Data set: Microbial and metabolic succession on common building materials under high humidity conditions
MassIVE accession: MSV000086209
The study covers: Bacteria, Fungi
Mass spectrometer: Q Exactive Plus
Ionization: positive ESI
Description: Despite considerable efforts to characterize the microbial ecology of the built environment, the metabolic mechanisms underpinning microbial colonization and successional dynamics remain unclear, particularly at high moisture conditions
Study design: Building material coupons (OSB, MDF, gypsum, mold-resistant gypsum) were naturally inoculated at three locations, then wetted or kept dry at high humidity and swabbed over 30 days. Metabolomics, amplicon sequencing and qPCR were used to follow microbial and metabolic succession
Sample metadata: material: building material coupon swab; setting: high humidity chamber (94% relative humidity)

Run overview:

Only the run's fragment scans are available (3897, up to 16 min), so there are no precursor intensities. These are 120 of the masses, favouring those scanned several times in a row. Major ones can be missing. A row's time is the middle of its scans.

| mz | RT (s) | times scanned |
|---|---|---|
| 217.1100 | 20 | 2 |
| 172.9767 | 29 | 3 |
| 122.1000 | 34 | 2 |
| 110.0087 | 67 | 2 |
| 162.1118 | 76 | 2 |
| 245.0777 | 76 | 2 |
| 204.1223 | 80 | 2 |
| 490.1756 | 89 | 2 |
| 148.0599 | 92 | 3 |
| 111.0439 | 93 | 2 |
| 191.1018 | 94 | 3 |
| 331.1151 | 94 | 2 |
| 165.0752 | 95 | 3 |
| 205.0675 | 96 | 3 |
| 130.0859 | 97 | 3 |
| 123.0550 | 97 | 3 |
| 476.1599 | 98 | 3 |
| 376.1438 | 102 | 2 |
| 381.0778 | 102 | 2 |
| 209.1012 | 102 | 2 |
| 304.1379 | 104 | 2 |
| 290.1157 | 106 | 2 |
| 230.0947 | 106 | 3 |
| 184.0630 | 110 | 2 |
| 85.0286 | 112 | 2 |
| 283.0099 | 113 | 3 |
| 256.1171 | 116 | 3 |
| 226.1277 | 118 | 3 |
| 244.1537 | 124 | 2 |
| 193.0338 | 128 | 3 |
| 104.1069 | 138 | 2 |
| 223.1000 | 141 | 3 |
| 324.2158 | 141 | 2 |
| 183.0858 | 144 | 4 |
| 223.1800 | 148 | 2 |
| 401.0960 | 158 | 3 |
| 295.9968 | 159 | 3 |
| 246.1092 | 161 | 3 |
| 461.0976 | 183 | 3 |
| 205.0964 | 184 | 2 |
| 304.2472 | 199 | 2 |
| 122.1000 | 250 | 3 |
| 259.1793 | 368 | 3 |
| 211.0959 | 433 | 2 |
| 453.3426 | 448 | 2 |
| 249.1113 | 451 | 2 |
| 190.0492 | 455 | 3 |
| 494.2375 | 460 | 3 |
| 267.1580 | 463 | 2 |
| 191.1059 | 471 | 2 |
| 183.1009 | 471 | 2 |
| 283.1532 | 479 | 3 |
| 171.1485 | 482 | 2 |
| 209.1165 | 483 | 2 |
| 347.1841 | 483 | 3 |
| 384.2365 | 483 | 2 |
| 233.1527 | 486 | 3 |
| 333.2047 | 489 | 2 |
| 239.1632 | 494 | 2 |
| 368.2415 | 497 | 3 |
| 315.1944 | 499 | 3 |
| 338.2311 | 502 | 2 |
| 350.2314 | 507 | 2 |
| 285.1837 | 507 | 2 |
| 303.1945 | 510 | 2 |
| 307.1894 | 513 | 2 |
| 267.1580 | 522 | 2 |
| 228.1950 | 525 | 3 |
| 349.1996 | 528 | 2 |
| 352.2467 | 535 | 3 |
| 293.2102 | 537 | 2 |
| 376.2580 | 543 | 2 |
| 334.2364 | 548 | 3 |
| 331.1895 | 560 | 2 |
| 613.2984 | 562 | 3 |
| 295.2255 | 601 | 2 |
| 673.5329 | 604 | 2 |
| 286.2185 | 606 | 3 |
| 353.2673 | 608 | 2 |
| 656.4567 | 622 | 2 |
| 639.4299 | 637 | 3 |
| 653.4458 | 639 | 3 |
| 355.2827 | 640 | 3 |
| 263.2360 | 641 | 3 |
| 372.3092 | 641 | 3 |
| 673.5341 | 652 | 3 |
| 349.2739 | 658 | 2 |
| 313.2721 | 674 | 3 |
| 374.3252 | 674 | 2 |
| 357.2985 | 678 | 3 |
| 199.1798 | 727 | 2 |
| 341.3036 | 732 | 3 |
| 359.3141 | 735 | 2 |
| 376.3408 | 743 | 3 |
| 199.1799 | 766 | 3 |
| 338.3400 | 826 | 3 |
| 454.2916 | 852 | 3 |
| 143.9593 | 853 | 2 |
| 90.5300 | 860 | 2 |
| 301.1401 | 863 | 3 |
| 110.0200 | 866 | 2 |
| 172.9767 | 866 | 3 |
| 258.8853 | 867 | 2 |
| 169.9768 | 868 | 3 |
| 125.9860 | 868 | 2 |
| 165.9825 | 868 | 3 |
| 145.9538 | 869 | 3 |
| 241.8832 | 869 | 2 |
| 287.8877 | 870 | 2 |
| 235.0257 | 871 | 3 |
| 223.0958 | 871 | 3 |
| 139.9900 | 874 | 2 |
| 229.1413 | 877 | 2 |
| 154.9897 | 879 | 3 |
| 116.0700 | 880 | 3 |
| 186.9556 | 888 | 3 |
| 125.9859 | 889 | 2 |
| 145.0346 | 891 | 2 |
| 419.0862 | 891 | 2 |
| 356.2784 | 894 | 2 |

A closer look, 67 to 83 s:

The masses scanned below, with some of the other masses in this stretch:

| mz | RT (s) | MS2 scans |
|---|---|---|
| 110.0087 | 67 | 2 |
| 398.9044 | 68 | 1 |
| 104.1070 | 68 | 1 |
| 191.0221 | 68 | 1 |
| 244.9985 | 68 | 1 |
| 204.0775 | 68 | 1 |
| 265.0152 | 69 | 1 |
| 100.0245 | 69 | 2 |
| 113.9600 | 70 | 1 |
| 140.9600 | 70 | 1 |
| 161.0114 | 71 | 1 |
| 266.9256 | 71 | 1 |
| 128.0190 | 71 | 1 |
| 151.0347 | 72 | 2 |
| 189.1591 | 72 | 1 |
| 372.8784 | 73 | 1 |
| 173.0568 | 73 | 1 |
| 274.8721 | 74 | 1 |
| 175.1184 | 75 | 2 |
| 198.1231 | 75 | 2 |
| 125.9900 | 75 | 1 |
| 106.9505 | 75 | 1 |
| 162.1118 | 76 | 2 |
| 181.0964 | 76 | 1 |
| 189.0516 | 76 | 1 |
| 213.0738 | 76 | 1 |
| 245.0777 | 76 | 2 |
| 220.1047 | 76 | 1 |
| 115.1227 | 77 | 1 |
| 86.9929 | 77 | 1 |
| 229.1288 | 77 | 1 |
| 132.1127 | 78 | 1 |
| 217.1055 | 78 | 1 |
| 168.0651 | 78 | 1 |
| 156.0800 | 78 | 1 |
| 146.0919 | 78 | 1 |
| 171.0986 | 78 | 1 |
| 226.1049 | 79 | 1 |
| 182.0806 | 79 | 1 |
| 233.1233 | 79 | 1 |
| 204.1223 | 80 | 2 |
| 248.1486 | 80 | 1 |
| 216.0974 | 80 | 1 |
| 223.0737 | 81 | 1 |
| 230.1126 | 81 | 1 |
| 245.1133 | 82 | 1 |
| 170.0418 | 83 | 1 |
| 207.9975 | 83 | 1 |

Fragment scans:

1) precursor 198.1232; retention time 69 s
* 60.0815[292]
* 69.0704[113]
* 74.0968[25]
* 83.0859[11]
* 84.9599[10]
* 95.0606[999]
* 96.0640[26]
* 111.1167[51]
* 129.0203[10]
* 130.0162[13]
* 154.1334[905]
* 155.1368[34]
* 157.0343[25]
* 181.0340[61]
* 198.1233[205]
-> Likely Hercynine, C[N+](C)(C)C(Cc1cnc[nH]1)C(=O)[O-] (C9H15N3O2, [M+H]+).
Peak formulas, by exact mass: 60.0815 = C3H10N+ protonated trimethylamine; 69.0704 = C5H9+; 95.0606 = C5H7N2+; 111.1167 = C8H15+; 154.1334 = C8H16N3+; 198.1233 = C9H16N3O2+ (precursor)
Ranked candidates for C9H15N3O2 [M+H]+: Hercynine, C[N+](C)(C)C(Cc1cnc[nH]1)C(=O)[O-]: 0.75; not listed: 0.25

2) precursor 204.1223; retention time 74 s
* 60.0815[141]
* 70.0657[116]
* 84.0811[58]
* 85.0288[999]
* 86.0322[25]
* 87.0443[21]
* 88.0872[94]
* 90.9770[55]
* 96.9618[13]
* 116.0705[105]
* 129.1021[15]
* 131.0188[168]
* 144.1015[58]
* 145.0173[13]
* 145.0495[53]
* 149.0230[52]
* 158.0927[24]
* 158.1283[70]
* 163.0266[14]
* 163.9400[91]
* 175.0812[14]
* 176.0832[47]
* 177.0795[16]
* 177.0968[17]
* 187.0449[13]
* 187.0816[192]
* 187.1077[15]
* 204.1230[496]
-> The ion is C9H18NO4+. Class: Fatty Acyls.
Peak formulas, by exact mass: 60.0815 = C3H10N+; 70.0657 = C4H8N+; 84.0811 = C5H10N+; 85.0288 = C4H5O2+; 116.0705 = C5H10NO2+; 144.1015 = C7H14NO2+; 145.0495 = C6H9O4+; 204.1230 = C9H18NO4+ (precursor)

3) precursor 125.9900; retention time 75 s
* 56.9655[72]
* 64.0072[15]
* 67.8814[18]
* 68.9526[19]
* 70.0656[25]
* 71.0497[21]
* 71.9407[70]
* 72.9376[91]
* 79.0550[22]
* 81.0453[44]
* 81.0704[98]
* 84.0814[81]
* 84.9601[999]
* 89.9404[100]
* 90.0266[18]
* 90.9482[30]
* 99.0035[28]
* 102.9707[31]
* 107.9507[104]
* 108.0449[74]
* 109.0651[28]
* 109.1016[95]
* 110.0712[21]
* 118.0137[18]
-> Reads as inorganic or metal-containing ion.

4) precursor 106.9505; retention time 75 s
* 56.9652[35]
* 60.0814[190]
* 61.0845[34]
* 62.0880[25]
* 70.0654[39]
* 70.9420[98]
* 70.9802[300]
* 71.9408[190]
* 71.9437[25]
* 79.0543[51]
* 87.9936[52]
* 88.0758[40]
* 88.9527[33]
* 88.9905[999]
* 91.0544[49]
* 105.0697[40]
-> Unassigned.

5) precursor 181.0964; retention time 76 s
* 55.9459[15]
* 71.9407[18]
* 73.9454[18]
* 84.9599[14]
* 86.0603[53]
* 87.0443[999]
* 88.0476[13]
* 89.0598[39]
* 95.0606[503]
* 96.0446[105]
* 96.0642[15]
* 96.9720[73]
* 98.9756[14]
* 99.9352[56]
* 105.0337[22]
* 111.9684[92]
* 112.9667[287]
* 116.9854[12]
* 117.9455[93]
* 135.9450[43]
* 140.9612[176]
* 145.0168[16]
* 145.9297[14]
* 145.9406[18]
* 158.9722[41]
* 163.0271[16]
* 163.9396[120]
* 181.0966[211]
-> Ion formula probably C9H13N2O2+.
Peak formulas, by exact mass: 86.0603 = C4H8NO+; 87.0443 = C4H7O2+; 95.0606 = C5H7N2+; 96.0446 = C5H6NO+; 181.0966 = C9H13N2O2+ (precursor)

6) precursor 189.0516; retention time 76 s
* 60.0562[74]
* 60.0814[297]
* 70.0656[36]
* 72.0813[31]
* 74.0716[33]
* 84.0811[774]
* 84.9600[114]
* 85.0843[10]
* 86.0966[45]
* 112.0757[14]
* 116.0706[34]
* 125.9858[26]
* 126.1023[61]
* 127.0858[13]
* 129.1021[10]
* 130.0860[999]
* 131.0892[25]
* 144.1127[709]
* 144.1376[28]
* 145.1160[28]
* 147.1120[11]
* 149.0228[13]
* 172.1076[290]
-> Unassigned.

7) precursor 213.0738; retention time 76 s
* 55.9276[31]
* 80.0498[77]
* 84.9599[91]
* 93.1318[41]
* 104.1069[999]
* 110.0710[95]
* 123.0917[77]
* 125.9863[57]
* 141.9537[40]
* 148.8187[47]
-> Small ions: 110.0710 C5H8N3+, 80.0498 C5H6N+.

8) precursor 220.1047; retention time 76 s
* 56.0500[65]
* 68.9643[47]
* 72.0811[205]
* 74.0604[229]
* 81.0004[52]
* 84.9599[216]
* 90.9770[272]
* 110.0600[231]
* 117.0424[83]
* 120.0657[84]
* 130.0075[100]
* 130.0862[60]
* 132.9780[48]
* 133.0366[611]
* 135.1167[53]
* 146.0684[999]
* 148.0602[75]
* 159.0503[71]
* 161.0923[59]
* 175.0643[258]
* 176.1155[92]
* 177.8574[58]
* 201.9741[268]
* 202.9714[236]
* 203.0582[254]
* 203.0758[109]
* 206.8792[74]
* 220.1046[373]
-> Appears at about the same time as scan 1, and together they fit one molecule, C9H15N3O2, as [M+H]+ there and [M+Na]+ here. So this ion is probably C9H15N3NaO2+.
Peak formulas, by exact mass: 56.0500 = C3H6N+; 72.0811 = C4H10N+; 74.0604 = C3H8NO+; 110.0600 = C6H8NO+; 117.0424 = C5H6N2Na+; 130.0862 = C6H12NO2+; 133.0366 = C5H6N2NaO+; 146.0684 = C6H9N3Na+; 176.1155 = C8H15N3Na+; 220.1046 = C9H15N3NaO2+ (precursor)
Ranked candidates for C9H15N3O2 [M+Na]+: 2-[ethyl(methyl)amino]-3-(1H-imidazol-5-yl)propanoic acid, CCN(C)C(Cc1cnc[nH]1)C(=O)O: 0.33; Hercynine, C[N+](C)(C)C(Cc1cnc[nH]1)C(=O)[O-]: 0.10; not listed: 0.57

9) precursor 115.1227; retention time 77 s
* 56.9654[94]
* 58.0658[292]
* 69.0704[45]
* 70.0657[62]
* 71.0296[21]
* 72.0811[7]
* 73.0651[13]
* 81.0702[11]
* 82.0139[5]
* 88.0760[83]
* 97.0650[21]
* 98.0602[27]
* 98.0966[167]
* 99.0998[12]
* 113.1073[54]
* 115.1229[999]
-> The ion is C6H15N2+.
Peak formulas, by exact mass: 58.0658 = C3H8N+; 69.0704 = C5H9+; 70.0657 = C4H8N+; 98.0966 = C6H12N+; 115.1229 = C6H15N2+ (precursor)

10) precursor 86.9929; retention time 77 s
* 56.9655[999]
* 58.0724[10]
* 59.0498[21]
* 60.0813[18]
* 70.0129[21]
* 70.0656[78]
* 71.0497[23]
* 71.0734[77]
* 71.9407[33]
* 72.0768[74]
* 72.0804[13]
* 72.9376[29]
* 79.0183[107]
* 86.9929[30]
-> Reads as inorganic or metal-containing ion.

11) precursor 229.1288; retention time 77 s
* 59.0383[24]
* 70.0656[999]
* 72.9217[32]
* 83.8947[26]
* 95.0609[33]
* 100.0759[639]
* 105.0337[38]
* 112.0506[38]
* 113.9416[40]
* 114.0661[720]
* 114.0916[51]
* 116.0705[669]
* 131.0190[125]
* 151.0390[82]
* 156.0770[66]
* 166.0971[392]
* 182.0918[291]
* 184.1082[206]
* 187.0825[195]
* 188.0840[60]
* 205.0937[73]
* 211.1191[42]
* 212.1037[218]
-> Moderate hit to N(delta)-(5-Methyl-4-oxo-2-imidazolin-2-yl)ornithine, CC1N=C(NCCCC(N)C(=O)O)NC1=O; C9H16N4O3 as [M+H]+. The formula is firmer than the structure. Could also be Cc1[nH]c(NCCCC(N)C(=O)O)nc1O. Compound class: Organic acids and derivatives > Carboxylic acids and derivatives.
Peak formulas, by exact mass: 70.0656 = C4H8N+; 114.0661 = C4H8N3O+; 116.0705 = C5H10NO2+; 166.0971 = C8H12N3O+; 184.1082 = C8H14N3O2+; 211.1191 = C9H15N4O2+; 212.1037 = C9H14N3O3+

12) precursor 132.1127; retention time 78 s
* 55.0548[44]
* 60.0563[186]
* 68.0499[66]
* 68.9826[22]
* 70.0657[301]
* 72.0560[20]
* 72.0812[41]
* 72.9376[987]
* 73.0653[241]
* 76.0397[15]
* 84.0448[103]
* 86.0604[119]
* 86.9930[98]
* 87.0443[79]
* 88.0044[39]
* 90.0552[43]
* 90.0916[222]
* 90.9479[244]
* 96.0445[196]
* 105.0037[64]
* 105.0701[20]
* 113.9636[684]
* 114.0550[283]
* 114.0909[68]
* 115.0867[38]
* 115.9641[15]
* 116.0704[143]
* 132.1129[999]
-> Ion C5H14N3O+, likely [M+H]+ of C5H13N3O; structure open.

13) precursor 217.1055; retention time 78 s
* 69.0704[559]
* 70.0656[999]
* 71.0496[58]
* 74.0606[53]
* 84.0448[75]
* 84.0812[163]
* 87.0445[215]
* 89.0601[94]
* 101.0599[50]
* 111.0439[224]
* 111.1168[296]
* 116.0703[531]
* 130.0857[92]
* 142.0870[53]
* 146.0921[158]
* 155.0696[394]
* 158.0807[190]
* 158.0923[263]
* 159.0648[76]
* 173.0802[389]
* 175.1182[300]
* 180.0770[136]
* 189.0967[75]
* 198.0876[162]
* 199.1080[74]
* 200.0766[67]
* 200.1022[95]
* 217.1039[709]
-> Small ions: 158.0923 C6H12N3O2+, 146.0921 C5H12N3O2+, 142.0870 C7H12NO2+, 111.1168 C8H15+, 111.0439 C6H7O2+, 101.0599 C5H9O2+, 89.0601 C4H9O2+, 87.0445 C4H7O2+, 84.0812 C5H10N+, 84.0448 C4H6NO+, 74.0606 C3H8NO+, 71.0496 C4H7O+, 70.0656 C4H8N+. Commonly read as 84.0812 (lysine or pipecolate immonium), 70.0656 (proline immonium), though other structures fit.

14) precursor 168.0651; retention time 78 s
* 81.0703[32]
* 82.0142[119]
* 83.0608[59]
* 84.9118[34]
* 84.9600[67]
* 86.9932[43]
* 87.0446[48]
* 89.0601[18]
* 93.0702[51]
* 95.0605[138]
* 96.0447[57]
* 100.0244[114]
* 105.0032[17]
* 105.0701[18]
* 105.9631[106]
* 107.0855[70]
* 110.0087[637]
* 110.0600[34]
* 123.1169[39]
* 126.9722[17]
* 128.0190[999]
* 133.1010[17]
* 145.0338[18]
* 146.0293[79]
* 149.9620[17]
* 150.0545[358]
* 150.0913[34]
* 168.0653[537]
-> Ion formula probably C8H10NO3+. Some main peaks are unassigned, so the spectrum may be mixed.

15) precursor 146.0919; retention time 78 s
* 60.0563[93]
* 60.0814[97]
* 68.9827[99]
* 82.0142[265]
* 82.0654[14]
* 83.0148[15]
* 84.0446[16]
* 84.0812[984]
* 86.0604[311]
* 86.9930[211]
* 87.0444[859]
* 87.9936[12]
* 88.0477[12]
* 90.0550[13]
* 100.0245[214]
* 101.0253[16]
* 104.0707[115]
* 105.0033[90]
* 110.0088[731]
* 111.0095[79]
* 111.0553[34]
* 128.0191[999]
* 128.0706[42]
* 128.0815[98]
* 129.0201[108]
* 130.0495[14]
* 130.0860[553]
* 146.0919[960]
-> Ion C5H12N3O2+, likely [M+H]+ of C5H11N3O2; structure open.

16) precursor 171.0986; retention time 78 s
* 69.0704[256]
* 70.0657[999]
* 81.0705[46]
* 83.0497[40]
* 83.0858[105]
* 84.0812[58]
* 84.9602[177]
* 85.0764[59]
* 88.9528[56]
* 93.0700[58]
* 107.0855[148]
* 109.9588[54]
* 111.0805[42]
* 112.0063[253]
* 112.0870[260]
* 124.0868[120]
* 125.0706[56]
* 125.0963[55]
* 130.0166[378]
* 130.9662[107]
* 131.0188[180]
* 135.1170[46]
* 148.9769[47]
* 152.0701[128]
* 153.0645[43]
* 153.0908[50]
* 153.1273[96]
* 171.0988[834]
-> Small ions: 124.0868 C6H10N3+.

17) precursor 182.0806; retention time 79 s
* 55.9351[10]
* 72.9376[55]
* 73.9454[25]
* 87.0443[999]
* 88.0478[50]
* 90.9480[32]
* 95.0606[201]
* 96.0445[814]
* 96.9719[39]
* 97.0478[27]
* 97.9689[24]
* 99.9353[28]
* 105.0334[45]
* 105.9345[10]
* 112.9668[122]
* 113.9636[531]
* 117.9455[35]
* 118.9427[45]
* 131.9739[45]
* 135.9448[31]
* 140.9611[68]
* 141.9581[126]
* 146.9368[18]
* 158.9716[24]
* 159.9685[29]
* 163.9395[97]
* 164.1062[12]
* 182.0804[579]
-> The ion is C9H12NO3+.
Peak formulas, by exact mass: 87.0443 = C4H7O2+; 96.0445 = C5H6NO+; 105.0334 = C7H5O+; 182.0804 = C9H12NO3+ (precursor)

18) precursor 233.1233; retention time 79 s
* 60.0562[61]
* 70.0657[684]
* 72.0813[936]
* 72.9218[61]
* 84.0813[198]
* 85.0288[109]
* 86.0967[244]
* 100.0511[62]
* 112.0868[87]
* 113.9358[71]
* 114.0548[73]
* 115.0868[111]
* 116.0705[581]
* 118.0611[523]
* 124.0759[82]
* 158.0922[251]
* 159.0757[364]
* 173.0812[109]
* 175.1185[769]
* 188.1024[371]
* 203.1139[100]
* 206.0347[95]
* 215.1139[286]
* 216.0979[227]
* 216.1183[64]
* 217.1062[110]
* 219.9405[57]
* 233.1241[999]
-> Ion C8H17N4O4+, likely [M+H]+ of C8H16N4O4; structure open. Class: Carboxylic acids and derivatives.
Peak formulas, by exact mass: 70.0657 = C4H8N+; 72.0813 = C4H10N+; 84.0813 = C5H10N+; 85.0288 = C4H5O2+; 86.0967 = C5H12N+; 100.0511 = C3H6N3O+; 112.0868 = C5H10N3+; 114.0548 = C5H8NO2+; 115.0868 = C5H11N2O+; 116.0705 = C5H10NO2+; 118.0611 = C3H8N3O2+; 124.0759 = C7H10NO+; 158.0922 = C6H12N3O2+; 159.0757 = C6H11N2O3+; 175.1185 = C6H15N4O2+; 188.1024 = C7H14N3O3+; 203.1139 = C7H15N4O3+; 215.1139 = C8H15N4O3+; 216.0979 = C8H14N3O4+; 233.1241 = C8H17N4O4+ (precursor)

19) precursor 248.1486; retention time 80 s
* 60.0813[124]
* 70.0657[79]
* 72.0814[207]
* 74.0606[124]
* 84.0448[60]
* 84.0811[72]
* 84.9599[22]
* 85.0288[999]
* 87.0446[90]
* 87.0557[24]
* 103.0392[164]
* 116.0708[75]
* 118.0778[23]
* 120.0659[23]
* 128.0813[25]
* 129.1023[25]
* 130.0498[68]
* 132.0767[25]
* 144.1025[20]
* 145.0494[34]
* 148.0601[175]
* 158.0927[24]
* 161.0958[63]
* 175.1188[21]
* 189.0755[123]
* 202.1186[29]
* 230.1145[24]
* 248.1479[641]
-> Fragments are those of a acylcarnitine. Mass fits CAR 4:0;O, C11H21NO5, as [M+H]+.
Peak formulas, by exact mass: 60.0813 = C3H10N+; 70.0657 = C4H8N+; 72.0814 = C4H10N+; 74.0606 = C3H8NO+; 84.0448 = C4H6NO+; 84.0811 = C5H10N+; 85.0288 = C4H5O2+; 87.0446 = C4H7O2+; 103.0392 = C4H7O3+; 116.0708 = C5H10NO2+; 130.0498 = C5H8NO3+; 148.0601 = C5H10NO4+; 189.0755 = C8H13O5+; 248.1479 = C11H22NO5+ (precursor)

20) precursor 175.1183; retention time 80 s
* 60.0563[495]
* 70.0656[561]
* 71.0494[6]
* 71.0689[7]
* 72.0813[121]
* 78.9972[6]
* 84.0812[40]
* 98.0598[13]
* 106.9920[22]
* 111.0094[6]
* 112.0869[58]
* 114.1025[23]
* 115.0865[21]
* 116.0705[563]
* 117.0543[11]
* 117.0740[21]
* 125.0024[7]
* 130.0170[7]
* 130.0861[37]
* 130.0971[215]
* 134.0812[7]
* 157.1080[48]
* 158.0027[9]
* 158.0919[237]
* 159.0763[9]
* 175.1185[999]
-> Putatively Arginine (C6H14N4O2, [M+H]+): N=C(N)NCCCC(N)C(=O)O. Belongs to Organic acids and derivatives / Carboxylic acids and derivatives.
Peak formulas, by exact mass: 70.0656 = C4H8N+; 72.0813 = C4H10N+; 112.0869 = C5H10N3+; 114.1025 = C5H12N3+; 115.0865 = C5H11N2O+; 116.0705 = C5H10NO2+ from *CCCC(N)C(=O)O; 130.0971 = C5H12N3O+; 157.1080 = C6H13N4O+; 158.0919 = C6H12N3O2+; 175.1185 = C6H15N4O2+ (precursor)

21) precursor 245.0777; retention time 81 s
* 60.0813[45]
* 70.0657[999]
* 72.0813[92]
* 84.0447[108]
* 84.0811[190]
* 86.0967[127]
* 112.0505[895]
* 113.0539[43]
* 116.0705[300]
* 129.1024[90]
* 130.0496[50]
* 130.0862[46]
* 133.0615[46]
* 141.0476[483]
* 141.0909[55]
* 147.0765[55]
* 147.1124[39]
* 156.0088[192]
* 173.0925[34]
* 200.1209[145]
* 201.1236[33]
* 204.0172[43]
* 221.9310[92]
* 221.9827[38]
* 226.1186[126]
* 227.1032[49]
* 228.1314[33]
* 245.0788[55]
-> Small ions: 147.0765 C5H11N2O3+, 130.0496 C5H8NO3+, 116.0705 C5H10NO2+, 112.0505 C4H6N3O+, 86.0967 C5H12N+, 84.0811 C5H10N+, 84.0447 C4H6NO+, 72.0813 C4H10N+, 70.0657 C4H8N+. Commonly read as 84.0811 (lysine or pipecolate immonium), 70.0657 (proline immonium), though other structures fit.

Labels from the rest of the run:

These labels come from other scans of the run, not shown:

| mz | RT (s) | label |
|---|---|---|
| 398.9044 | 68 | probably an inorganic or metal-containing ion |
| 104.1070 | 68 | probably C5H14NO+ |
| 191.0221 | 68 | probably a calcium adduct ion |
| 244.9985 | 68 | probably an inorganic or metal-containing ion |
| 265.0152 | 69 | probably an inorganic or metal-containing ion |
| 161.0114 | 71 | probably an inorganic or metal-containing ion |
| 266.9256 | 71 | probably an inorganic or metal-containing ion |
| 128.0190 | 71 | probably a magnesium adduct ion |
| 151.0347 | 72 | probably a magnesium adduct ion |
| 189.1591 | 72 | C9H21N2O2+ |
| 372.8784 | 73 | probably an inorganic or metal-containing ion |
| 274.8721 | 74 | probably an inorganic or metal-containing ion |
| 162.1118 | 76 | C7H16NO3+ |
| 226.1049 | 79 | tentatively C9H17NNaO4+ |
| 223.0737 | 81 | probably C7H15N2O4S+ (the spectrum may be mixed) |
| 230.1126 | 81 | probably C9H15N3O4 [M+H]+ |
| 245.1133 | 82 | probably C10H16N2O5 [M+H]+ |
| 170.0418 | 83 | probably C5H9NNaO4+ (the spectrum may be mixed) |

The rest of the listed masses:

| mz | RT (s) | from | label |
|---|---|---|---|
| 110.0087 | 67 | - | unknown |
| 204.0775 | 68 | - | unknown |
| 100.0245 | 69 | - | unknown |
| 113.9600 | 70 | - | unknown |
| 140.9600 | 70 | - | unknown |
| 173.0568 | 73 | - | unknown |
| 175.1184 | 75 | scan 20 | putatively Arginine, C6H14N4O2 [M+H]+ |
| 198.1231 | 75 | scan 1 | likely Hercynine, C9H15N3O2 [M+H]+ |
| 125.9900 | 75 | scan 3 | probably an inorganic or metal-containing ion |
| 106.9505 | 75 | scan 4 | unknown |
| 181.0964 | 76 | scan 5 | tentatively C9H13N2O2+ |
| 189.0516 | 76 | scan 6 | unknown |
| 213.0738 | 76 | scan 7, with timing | probably [M+K]+ of the molecule that gives 175.1184 (putatively Arginine) |
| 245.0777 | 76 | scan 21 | unknown |
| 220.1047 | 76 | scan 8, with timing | probably [M+Na]+ of the molecule that gives 198.1231 (likely Hercynine) |
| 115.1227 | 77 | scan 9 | C6H15N2+ |
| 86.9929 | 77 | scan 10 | probably an inorganic or metal-containing ion |
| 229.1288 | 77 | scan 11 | tentatively N(delta)-(5-Methyl-4-oxo-2-imidazolin-2-yl)ornithine or an isomer, C9H16N4O3 [M+H]+ |
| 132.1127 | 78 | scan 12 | probably C5H13N3O [M+H]+ |
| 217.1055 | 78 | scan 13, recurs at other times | unknown (perhaps background, or a peak's tail) |
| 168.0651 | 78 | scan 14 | tentatively C8H10NO3+ (the spectrum may be mixed) |
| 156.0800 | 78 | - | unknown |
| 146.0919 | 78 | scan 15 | probably C5H11N3O2 [M+H]+ |
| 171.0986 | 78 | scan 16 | unknown |
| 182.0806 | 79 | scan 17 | C9H12NO3+ |
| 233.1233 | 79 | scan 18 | probably C8H16N4O4 [M+H]+ |
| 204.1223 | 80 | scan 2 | C9H18NO4+ |
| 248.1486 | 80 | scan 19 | CAR 4:0;O, C11H21NO5 [M+H]+ |
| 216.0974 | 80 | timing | probably [M+H-NH3]+ of the molecule that gives 233.1233 (C8H16N4O4) |
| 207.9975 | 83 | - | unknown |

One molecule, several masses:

- At 75 s, 2 masses probably come from one molecule, putatively Arginine (C6H14N4O2): 175.1184 [M+H]+ and 213.0738 [M+K]+.
- At 75 s, 2 masses probably come from one molecule, likely Hercynine (C9H15N3O2): 198.1231 [M+H]+ and 220.1047 [M+Na]+.
- At 79 s, 2 masses probably come from one molecule, C8H16N4O4: 233.1233 [M+H]+ and 216.0974 [M+H-NH3]+.